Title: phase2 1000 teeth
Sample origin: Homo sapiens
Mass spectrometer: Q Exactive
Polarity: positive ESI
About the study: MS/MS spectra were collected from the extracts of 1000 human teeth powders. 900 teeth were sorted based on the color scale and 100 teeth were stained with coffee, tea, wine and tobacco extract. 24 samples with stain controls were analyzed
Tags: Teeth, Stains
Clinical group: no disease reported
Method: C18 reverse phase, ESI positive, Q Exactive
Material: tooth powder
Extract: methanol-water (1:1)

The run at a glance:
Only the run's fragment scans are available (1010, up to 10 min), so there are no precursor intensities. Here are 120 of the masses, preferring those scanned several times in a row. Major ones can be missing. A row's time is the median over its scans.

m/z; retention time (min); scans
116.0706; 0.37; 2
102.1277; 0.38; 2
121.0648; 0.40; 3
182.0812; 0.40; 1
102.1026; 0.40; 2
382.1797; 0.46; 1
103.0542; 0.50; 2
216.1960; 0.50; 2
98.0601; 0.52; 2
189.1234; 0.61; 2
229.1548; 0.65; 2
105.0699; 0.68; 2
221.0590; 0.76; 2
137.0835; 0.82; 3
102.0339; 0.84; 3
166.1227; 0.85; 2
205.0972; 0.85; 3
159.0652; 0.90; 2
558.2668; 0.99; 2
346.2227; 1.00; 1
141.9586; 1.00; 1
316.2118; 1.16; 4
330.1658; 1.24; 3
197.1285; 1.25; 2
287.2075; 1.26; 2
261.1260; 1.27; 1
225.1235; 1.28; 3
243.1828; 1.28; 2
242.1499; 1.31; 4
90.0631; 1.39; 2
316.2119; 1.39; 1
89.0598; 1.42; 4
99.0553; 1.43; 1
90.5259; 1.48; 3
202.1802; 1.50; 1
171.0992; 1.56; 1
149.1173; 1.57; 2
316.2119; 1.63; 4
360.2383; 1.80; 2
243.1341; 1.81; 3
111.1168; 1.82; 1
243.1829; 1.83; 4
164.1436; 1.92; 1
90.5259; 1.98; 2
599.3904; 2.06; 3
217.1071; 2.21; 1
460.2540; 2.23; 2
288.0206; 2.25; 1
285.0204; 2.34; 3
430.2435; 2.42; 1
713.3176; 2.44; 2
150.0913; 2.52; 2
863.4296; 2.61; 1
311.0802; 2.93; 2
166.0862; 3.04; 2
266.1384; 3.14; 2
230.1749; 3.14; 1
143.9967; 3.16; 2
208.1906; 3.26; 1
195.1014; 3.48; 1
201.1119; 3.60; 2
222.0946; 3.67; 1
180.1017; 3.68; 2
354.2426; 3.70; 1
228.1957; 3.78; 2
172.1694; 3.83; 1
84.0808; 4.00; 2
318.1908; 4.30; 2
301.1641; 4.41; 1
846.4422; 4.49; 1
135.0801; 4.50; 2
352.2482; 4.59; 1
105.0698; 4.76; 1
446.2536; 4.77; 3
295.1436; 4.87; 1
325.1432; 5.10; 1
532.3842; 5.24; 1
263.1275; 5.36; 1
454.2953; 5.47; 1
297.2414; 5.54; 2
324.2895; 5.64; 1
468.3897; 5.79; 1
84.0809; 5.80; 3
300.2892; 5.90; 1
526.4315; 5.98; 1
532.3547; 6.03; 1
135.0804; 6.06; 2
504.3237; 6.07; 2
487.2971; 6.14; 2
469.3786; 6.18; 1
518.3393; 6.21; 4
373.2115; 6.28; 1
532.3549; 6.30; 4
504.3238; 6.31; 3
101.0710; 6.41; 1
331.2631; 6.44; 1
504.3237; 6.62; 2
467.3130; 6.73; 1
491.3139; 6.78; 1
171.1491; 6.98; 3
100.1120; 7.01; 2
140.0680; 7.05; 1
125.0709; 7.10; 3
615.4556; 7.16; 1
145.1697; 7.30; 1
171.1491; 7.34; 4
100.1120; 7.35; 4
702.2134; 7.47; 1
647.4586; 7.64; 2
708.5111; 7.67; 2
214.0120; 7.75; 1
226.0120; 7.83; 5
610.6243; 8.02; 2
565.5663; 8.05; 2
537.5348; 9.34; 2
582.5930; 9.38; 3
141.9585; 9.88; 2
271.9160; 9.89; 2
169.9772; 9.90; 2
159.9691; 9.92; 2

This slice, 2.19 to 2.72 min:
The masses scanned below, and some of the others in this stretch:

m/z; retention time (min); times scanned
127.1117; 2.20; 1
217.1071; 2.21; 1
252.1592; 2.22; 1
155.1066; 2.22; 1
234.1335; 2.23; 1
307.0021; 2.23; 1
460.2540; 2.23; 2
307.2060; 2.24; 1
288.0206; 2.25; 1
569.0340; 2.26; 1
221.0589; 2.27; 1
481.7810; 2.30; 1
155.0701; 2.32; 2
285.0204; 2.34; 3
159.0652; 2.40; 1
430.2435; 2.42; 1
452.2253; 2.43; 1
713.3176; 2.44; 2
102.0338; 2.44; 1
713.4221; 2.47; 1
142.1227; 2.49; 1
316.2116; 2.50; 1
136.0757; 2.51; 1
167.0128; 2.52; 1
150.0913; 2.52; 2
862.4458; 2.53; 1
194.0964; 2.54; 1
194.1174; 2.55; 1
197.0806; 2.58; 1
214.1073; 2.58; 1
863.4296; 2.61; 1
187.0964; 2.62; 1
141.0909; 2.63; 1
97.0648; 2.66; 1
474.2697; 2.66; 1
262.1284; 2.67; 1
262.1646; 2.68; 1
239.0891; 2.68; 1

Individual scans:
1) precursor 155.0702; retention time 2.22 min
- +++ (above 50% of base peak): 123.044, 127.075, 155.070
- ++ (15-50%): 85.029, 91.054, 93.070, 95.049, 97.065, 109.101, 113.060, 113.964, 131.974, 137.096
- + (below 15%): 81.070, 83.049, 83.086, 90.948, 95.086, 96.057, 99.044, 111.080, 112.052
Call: The ion is C8H11O3+. Possibly formed in the source. Estimated probability 1.00.
Fragment ions: 81.070: C6H9+ loss of C2H2O3 | 83.049: C5H7O+ loss of C3H4O2 | 83.086: C6H11+ loss of C2O3 | 85.029: C4H5O2+ loss of C4H6O | 91.054: C7H7+ loss of CH2O2 + H2O | 93.070: C7H9+ loss of CH2O3 | 95.049: C6H7O+ loss of C2H4O2 | 97.065: C6H9O+ loss of C2H2O2 | 99.044: C5H7O2+ loss of C3H4O | 111.080: C7H11O+ loss of CO2 | 113.060: C6H9O2+ loss of C2H2O | 123.044: C7H7O2+ loss of CH4O | 127.075: C7H11O2+ loss of CO | 155.070: C8H11O3+ precursor

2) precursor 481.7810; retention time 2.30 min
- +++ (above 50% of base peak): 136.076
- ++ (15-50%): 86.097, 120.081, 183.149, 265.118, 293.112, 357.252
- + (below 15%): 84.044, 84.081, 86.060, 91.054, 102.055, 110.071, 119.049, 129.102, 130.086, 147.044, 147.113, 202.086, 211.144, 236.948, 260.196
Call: Fragments with one fitting formula: 147.113 C6H15N2O2+, 136.076 C8H10NO+, 129.102 C6H13N2O+, 120.081 C8H10N+, 91.054 C7H7+, 86.097 C5H12N+. Commonly read as 136.076 (tyrosine immonium), 120.081 (phenylalanine immonium), 86.097 (leucine or isoleucine immonium), though other structures fit. Formula: undetermined. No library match.

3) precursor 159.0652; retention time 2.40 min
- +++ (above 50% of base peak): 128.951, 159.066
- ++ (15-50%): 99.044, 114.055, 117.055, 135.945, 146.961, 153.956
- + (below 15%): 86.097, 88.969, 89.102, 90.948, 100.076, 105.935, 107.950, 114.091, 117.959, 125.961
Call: Ion formula probably C7H11O4+. This scan alone may not settle the call.

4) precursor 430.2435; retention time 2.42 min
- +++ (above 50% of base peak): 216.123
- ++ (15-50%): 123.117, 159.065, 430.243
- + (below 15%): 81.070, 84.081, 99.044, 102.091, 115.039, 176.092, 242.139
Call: [M+H]+ of C21H35NO8, probably COC(=O)CCC(=O)OCCN1C(C)(C)CC(OC(=O)CCC(=O)OC)CC1(C)C. Estimated probability 0.78. Class: Carboxylic acids and derivatives.
Ranked candidates for C21H35NO8 [M+H]+: COC(=O)CCC(=O)OCCN1C(C)(C)CC(OC(=O)CCC(=O)OC)CC1(C)C: 0.78 | something else: 0.22
Fragment ions: 81.070: C6H9+ | 84.081: C5H10N+ tetrahydropyridinium (piperidine type) | 99.044: C5H7O2+ | 102.091: C5H12NO+ | 115.039: C5H7O3+ from *C(=O)CCC(=O)OC | 123.117: C9H15+ | 159.065: C7H11O4+ from *CCOC(=O)CCC(=O)OC | 176.092: C7H14NO4+ | 216.123: C10H18NO4+ | 242.139: C12H20NO4+ loss of C9H16O4 | 430.243: C21H36NO8+ precursor

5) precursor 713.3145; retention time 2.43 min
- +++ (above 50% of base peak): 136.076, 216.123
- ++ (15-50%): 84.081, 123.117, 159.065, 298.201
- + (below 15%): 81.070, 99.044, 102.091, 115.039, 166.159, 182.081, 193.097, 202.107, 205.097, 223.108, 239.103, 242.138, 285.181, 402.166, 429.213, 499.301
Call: C34H45N6O11+; most likely C34H44N6O11 as [M+H]+. No structure assigned. Estimated probability 0.90.
Ranked candidates for C34H44N6O11 [M+H]+: CC(C)CC(NC(=O)C1CCC(=O)N1)C(=O)NC(CO)C(=O)NC(Cc1ccc(O)cc1)C(=O)NCC(=O)NC(Cc1ccc(O)cc1)C(=O)O (in silico): 0.14 | CCC(C)C(NC(=O)C1CCC(=O)N1)C(=O)NC(CO)C(=O)NC(Cc1ccc(O)cc1)C(=O)NCC(=O)NC(Cc1ccc(O)cc1)C(=O)O (in silico): 0.04 | something else: 0.82
Fragment ions: 81.070: C6H9+ | 84.081: C5H10N+ | 99.044: C5H7O2+ | 102.091: C5H12NO+ | 115.039: C5H7O3+ | 123.117: C9H15+ | 136.076: C8H10NO+ | 159.065: C7H11O4+ | 166.159: C11H20N+ | 182.081: C9H12NO3+ | 202.107: C9H16NO4+ | 205.097: C11H13N2O2+ | 216.123: C10H18NO4+ | 223.108: C11H15N2O3+ | 239.103: C11H15N2O4+ | 242.138: C12H20NO4+ | 285.181: C14H25N2O4+ | 298.201: C16H28NO4+

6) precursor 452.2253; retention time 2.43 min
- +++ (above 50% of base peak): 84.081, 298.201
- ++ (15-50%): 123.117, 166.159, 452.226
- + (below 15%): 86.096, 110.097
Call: Comes out with scan 4, and the two masses fit one molecule, C21H35NO8, as [M+H]+ there and [M+Na]+ here. Tentatively COC(=O)CCC(=O)OCCN1C(C)(C)CC(OC(=O)CCC(=O)OC)CC1(C)C (C21H35NO8, [M+Na]+). Estimated probability 0.52.
Ranked candidates for C21H35NO8 [M+Na]+: COC(=O)CCC(=O)OCCN1C(C)(C)CC(OC(=O)CCC(=O)OC)CC1(C)C: 0.52 | something else: 0.48
Fragment ions: 84.081: C5H10N+ | 123.117: C9H15+ | 166.159: C11H20N+ | 298.201: C16H28NO4+ loss of C5H7NaO4 | 452.226: C21H35NNaO8+ precursor

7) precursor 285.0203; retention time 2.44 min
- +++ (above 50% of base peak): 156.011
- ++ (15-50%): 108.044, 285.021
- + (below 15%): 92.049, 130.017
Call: Putatively Sulfachloropyridazine (C10H9ClN4O2S, [M+H]+): Nc1ccc(S(=O)(=O)Nc2ccc(Cl)nn2)cc1.
Fragment ions: 92.049: C6H6N+ from *c1ccc(N)cc1 | 108.044: C6H6NO+ loss of C4H4ClN3OS | 130.017: C4H5ClN3+ from *Nc1ccc(Cl)nn1 | 156.011: C6H6NO2S+ from *S(=O)(=O)c1ccc(N)cc1 | 285.021: C10H10ClN4O2S+ precursor

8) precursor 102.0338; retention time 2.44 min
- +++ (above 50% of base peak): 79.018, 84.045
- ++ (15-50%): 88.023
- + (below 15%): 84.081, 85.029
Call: Formula: undetermined. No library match.

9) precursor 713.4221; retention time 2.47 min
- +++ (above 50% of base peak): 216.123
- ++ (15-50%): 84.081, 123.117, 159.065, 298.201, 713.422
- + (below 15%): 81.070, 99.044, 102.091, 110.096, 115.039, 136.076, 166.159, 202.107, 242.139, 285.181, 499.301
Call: Ion formula probably C36H61N2O12+. Estimated probability 0.67.
Fragment ions: 81.070: C6H9+ | 84.081: C5H10N+ | 99.044: C5H7O2+ | 102.091: C5H12NO+ | 115.039: C5H7O3+ | 123.117: C9H15+ | 159.065: C7H11O4+ | 166.159: C11H20N+ | 202.107: C9H16NO4+ | 216.123: C10H18NO4+ | 242.139: C12H20NO4+ | 285.181: C14H25N2O4+ | 298.201: C16H28NO4+ | 499.301: C25H43N2O8+ | 713.422: C36H61N2O12+ precursor

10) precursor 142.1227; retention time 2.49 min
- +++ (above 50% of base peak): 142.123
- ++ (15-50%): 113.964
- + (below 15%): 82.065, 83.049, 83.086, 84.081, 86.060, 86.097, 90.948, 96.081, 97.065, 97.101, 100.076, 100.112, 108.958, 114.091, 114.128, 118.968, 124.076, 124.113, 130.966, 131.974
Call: Ion formula probably C8H16NO+.

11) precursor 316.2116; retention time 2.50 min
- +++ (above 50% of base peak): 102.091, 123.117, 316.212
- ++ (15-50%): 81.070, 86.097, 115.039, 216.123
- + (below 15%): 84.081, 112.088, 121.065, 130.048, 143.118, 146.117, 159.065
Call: The ion is C16H30NO5+. Estimated probability 0.94.
Ranked candidates for C16H29NO5 [M+H]+: COC(=O)CCC(=O)OCCN1C(C)(C)CC(O)CC1(C)C: 0.14 | CC1(C)CC(OC(=O)CCCC(=O)O)CC(C)(C)N1CCO (in silico): 0.06 | C=C(CC(=O)OC)OOCCN1C(C)(C)CC(O)CC1(C)C: 0.04 | something else: 0.76
Fragment ions: 81.070: C6H9+ | 84.081: C5H10N+ | 86.097: C5H12N+ | 102.091: C5H12NO+ | 115.039: C5H7O3+ | 121.065: C8H9O+ | 123.117: C9H15+ loss of C7H15NO5 | 146.117: C7H16NO2+ loss of C9H14O3 | 159.065: C7H11O4+ loss of C9H19NO | 216.123: C10H18NO4+ loss of C6H12O | 316.212: C16H30NO5+ precursor

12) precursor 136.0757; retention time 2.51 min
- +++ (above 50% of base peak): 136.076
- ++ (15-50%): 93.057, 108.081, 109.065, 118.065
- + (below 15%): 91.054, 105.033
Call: The ion is C8H10NO+. Estimated probability 1.00.
Fragment ions: 91.054: C7H7+ loss of CH3NO | 93.057: C6H7N+• | 105.033: C7H5O+ loss of CH5N | 108.081: C7H10N+ loss of CO | 109.065: C7H9O+ loss of HCN | 118.065: C8H8N+ loss of H2O | 136.076: C8H10NO+ precursor

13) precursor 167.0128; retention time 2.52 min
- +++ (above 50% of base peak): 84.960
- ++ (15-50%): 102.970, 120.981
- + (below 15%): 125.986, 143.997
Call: Reads as inorganic or metal-containing ion. Estimated probability 0.80.

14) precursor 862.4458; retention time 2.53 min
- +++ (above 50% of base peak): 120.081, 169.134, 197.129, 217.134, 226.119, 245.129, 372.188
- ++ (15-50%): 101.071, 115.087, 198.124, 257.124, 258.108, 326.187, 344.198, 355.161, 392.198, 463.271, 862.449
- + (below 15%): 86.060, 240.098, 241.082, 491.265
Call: C43H60N9O10+; most likely C43H59N9O10 as [M+H]+. No structure assigned. Estimated probability 0.94.
Ranked candidates for C43H59N9O10 [M+H]+: CC(C)C(N)C(=O)N1CCCC1C(=O)NC(Cc1ccccc1)C(=O)NC(Cc1ccccc1)C(=O)N1CCCC1C(=O)NC(CCC(N)=O)C(=O)NC(CCC(N)=O)C(=O)O (in silico): 0.21 | something else: 0.79
Fragment ions: 86.060: C4H8NO+ | 101.071: C4H9N2O+ | 115.087: C5H11N2O+ | 120.081: C8H10N+ | 169.134: C9H17N2O+ | 197.129: C10H17N2O2+ | 198.124: C9H16N3O2+ | 217.134: C13H17N2O+ | 226.119: C10H16N3O3+ | 240.098: C10H14N3O4+ | 241.082: C10H13N2O5+ | 245.129: C14H17N2O2+ | 258.108: C10H16N3O5+ | 326.187: C19H24N3O2+ | 344.198: C19H26N3O3+ | 862.449: C43H60N9O10+ precursor

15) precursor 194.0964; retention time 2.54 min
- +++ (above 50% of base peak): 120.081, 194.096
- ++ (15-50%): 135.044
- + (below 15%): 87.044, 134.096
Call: The ion is C14H12N+.

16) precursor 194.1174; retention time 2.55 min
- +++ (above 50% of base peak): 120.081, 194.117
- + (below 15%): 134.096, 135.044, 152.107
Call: C11H16NO2+; most likely C11H15NO2 as [M+H]+. No structure assigned. Estimated probability 0.96.
Ranked candidates for C11H15NO2 [M+H]+: Ethyl L-phenylalanate, CCOC(=O)C(N)Cc1ccccc1: 0.09 | COCCc1ccc(NC(C)=O)cc1 (in silico): 0.05 | something else: 0.86
Fragment ions: 120.081: C8H10N+ loss of C3H6O2 | 135.044: C8H7O2+ loss of C3H9N | 194.117: C11H16NO2+ precursor

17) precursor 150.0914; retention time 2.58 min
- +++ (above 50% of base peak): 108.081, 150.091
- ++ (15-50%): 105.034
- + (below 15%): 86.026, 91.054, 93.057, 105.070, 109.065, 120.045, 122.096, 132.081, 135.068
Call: The ion is C9H12NO+. Estimated probability 1.00.
Fragment ions: 105.034: C7H5O+ loss of C2H7N | 105.070: C8H9+ loss of CH3NO | 108.081: C7H10N+ loss of C2H2O | 150.091: C9H12NO+ precursor

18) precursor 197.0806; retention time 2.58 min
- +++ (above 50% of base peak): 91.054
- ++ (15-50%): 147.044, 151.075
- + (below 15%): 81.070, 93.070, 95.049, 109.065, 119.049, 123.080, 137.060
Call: The ion is C10H13O4+. Estimated probability 1.00.
Fragment ions: 91.054: C7H7+ loss of C3H6O4 | 93.070: C7H9+ loss of C3H4O4 | 95.049: C6H7O+ loss of C4H6O3 | 109.065: C7H9O+ loss of C3H4O3 | 119.049: C8H7O+ loss of C2H6O3 | 137.060: C8H9O2+ loss of C2H4O2 | 147.044: C9H7O2+ | 151.075: C9H11O2+ loss of CH2O2

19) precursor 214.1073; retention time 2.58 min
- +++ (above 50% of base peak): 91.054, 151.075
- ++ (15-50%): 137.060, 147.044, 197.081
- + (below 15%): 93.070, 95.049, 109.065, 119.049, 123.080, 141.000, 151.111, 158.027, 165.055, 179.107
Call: The ion is C10H16NO4+. Estimated probability 1.00.
Fragment ions: 91.054: C7H7+ loss of C3H9NO4 | 93.070: C7H9+ loss of C3H7NO4 | 95.049: C6H7O+ loss of C4H9NO3 | 119.049: C8H7O+ | 137.060: C8H9O2+ loss of C2H7NO2 | 147.044: C9H7O2+ | 151.075: C9H11O2+ loss of CH5NO2 | 165.055: C9H9O3+ | 197.081: C10H13O4+ loss of NH3

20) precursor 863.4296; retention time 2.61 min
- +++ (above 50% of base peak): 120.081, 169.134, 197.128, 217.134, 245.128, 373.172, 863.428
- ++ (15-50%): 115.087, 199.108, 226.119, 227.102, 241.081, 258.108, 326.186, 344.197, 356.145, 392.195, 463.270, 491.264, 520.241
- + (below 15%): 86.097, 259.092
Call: C43H59N8O11+; most likely C43H58N8O11 as [M+H]+. No structure assigned. Estimated probability 0.97.
Fragment ions: 86.097: C5H12N+ | 115.087: C5H11N2O+ | 120.081: C8H10N+ | 169.134: C9H17N2O+ | 197.128: C10H17N2O2+ | 199.108: C9H15N2O3+ | 217.134: C13H17N2O+ | 226.119: C10H16N3O3+ | 227.102: C10H15N2O4+ | 241.081: C10H13N2O5+ | 245.128: C14H17N2O2+ | 258.108: C10H16N3O5+ | 259.092: C10H15N2O6+ | 326.186: C19H24N3O2+ | 344.197: C19H26N3O3+ | 520.241: C24H34N5O8+ | 863.428: C43H59N8O11+ precursor

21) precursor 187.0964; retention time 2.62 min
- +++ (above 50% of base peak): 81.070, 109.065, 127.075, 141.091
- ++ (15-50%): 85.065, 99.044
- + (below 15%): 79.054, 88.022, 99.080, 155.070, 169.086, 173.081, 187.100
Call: C9H15O4+; most likely C9H14O4 as [M+H]+. No structure assigned. Estimated probability 0.90.
Fragment ions: 79.054: C6H7+ loss of C3H8O4 | 81.070: C6H9+ loss of C3H6O4 | 85.065: C5H9O+ loss of C4H6O3 | 99.044: C5H7O2+ loss of C4H8O2 | 99.080: C6H11O+ loss of C3H4O3 | 109.065: C7H9O+ loss of C2H6O3 | 127.075: C7H11O2+ loss of C2H4O2 | 141.091: C8H13O2+ loss of CH2O2 | 155.070: C8H11O3+ loss of CH4O | 173.081: C8H13O4+ loss of CH2

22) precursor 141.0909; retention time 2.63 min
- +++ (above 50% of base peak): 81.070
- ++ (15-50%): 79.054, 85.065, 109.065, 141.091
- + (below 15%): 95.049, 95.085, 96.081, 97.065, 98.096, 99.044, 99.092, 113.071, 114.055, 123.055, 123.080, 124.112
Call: The ion is C8H13O2+. Estimated probability 1.00.
Fragment ions: 79.054: C6H7+ loss of C2H6O2 | 81.070: C6H9+ loss of C2H4O2 | 85.065: C5H9O+ loss of C3H4O | 95.049: C6H7O+ loss of C2H6O | 95.085: C7H11+ loss of CH2O2 | 97.065: C6H9O+ loss of C2H4O | 109.065: C7H9O+ loss of CH4O | 123.080: C8H11O+ loss of H2O | 141.091: C8H13O2+ precursor

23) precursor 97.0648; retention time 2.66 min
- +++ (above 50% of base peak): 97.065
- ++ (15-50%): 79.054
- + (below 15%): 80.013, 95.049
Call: C6H9O+; most likely C6H8O as [M+H]+. No structure assigned. Estimated probability 0.87.
Fragment ions: 79.054: C6H7+ loss of H2O | 97.065: C6H9O+ precursor

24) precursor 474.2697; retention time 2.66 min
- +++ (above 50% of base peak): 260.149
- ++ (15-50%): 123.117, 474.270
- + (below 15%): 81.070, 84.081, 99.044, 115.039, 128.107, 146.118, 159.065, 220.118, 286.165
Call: C23H40NO9+; most likely C23H39NO9 as [M+H]+. No structure assigned. Estimated probability 0.94.
Ranked candidates for C23H39NO9 [M+H]+: COC(=O)CCC(=O)OCCOCCN1C(C)(C)CC(OC(=O)CCC(=O)OC)CC1(C)C (in silico): 0.22 | something else: 0.78
Fragment ions: 81.070: C6H9+ | 84.081: C5H10N+ | 115.039: C5H7O3+ | 123.117: C9H15+ | 128.107: C7H14NO+ | 146.118: C7H16NO2+ | 159.065: C7H11O4+ | 220.118: C9H18NO5+ | 260.149: C12H22NO5+ | 286.165: C14H24NO5+ loss of C9H16O4 | 474.270: C23H40NO9+ precursor

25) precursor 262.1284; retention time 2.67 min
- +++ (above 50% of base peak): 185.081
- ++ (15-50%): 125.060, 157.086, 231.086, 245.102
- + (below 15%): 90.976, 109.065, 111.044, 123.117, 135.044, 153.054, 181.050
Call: The ion is C11H20NO6+. Estimated probability 1.00.
Fragment ions: 111.044: C6H7O2+ loss of C5H13NO4 | 125.060: C7H9O2+ loss of C4H11NO4 | 135.044: C8H7O2+ | 153.054: C8H9O3+ | 157.086: C8H13O3+ loss of C3H7NO3 | 181.050: C9H9O4+ | 185.081: C9H13O4+ loss of C2H7NO2 | 231.086: C10H15O6+ loss of CH5N | 245.102: C11H17O6+ loss of NH3

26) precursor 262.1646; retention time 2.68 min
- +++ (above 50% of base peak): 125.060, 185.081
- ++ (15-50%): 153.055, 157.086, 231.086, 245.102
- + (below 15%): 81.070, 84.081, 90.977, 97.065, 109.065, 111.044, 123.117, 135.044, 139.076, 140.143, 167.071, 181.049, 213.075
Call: Ion formula probably C12H24NO5+. Estimated probability 0.58.
Fragment ions: 123.117: C9H15+ loss of C3H9NO5 | 125.060: C7H9O2+ | 135.044: C8H7O2+ | 157.086: C8H13O3+ loss of C4H11NO2 | 167.071: C9H11O3+ | 185.081: C9H13O4+

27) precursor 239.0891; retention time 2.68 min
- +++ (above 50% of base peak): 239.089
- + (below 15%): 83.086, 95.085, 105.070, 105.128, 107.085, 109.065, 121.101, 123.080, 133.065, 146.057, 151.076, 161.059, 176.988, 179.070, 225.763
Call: Ion formula probably C10H16NaO5+. This ion alone may not settle the call. Estimated probability 0.90.
Fragment ions: 83.086: C6H11+ loss of C4H5NaO5 | 95.085: C7H11+ loss of C3H5NaO5 | 105.070: C8H9+ | 107.085: C8H11+ loss of C2H5NaO5 | 109.065: C7H9O+ loss of C3H7NaO4 | 121.101: C9H13+ loss of CH3NaO5 | 123.080: C8H11O+ loss of C2H5NaO4 | 133.065: C9H9O+ | 151.076: C9H11O2+ | 179.070: C10H11O3+ | 239.089: C10H16NaO5+ precursor

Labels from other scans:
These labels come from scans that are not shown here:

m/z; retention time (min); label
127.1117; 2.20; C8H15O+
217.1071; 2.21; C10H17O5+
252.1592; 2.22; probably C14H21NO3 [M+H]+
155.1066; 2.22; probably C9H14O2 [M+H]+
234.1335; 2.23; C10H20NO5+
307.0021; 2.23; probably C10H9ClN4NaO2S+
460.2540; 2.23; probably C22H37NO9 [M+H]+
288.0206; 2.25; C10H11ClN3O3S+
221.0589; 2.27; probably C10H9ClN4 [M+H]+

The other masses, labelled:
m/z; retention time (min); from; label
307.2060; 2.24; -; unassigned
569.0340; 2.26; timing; probably [2M+H]+ of the molecule that gives 285.0204 (putatively Sulfachloropyridazine), often an added standard
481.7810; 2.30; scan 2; unassigned
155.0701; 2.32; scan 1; C8H11O3+
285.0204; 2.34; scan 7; putatively Sulfachloropyridazine, C10H9ClN4O2S [M+H]+, often an added standard
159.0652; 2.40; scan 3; tentatively C7H11O4+
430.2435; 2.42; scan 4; likely COC(=O)CCC(=O)OCCN1C(C)(C)CC(OC(=O)CCC(=O)OC)CC1(C)C, C21H35NO8 [M+H]+, usually a lab contaminant
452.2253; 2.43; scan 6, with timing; probably [M+Na]+ of the molecule that gives 430.2435 (C21H35NO8), usually a lab contaminant
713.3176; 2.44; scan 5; probably C34H44N6O11 [M+H]+
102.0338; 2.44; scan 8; unassigned
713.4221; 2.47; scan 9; tentatively C36H61N2O12+
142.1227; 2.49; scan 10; tentatively C8H16NO+
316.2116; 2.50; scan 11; C16H30NO5+
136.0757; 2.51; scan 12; C8H10NO+
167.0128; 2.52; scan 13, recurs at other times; probably an inorganic or metal-containing ion (perhaps background, or a peak's tail)
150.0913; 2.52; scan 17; C9H12NO+
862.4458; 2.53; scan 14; probably C43H59N9O10 [M+H]+
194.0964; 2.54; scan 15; probably C14H12N+
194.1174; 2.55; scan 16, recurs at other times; probably C11H15NO2 [M+H]+ (perhaps background, or a peak's tail)
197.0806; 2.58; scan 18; C10H13O4+
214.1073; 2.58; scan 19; C10H16NO4+
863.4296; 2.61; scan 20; probably C43H58N8O11 [M+H]+
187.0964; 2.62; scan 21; probably C9H14O4 [M+H]+
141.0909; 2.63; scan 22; C8H13O2+
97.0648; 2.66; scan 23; probably C6H8O [M+H]+
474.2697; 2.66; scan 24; probably C23H39NO9 [M+H]+
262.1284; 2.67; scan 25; C11H20NO6+
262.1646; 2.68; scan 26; tentatively C12H24NO5+
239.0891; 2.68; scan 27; tentatively C10H16NaO5+

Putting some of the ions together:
- At 2.34 min, 2 masses probably come from one molecule, putatively Sulfachloropyridazine (C10H9ClN4O2S), often an added standard: 285.0204 [M+H]+ and 569.0340 [2M+H]+.
- At 2.42 min, 2 masses probably come from one molecule, likely COC(=O)CCC(=O)OCCN1C(C)(C)CC(OC(=O)CCC(=O)OC)CC1(C)C (C21H35NO8), usually a lab contaminant: 430.2435 [M+H]+ and 452.2253 [M+Na]+.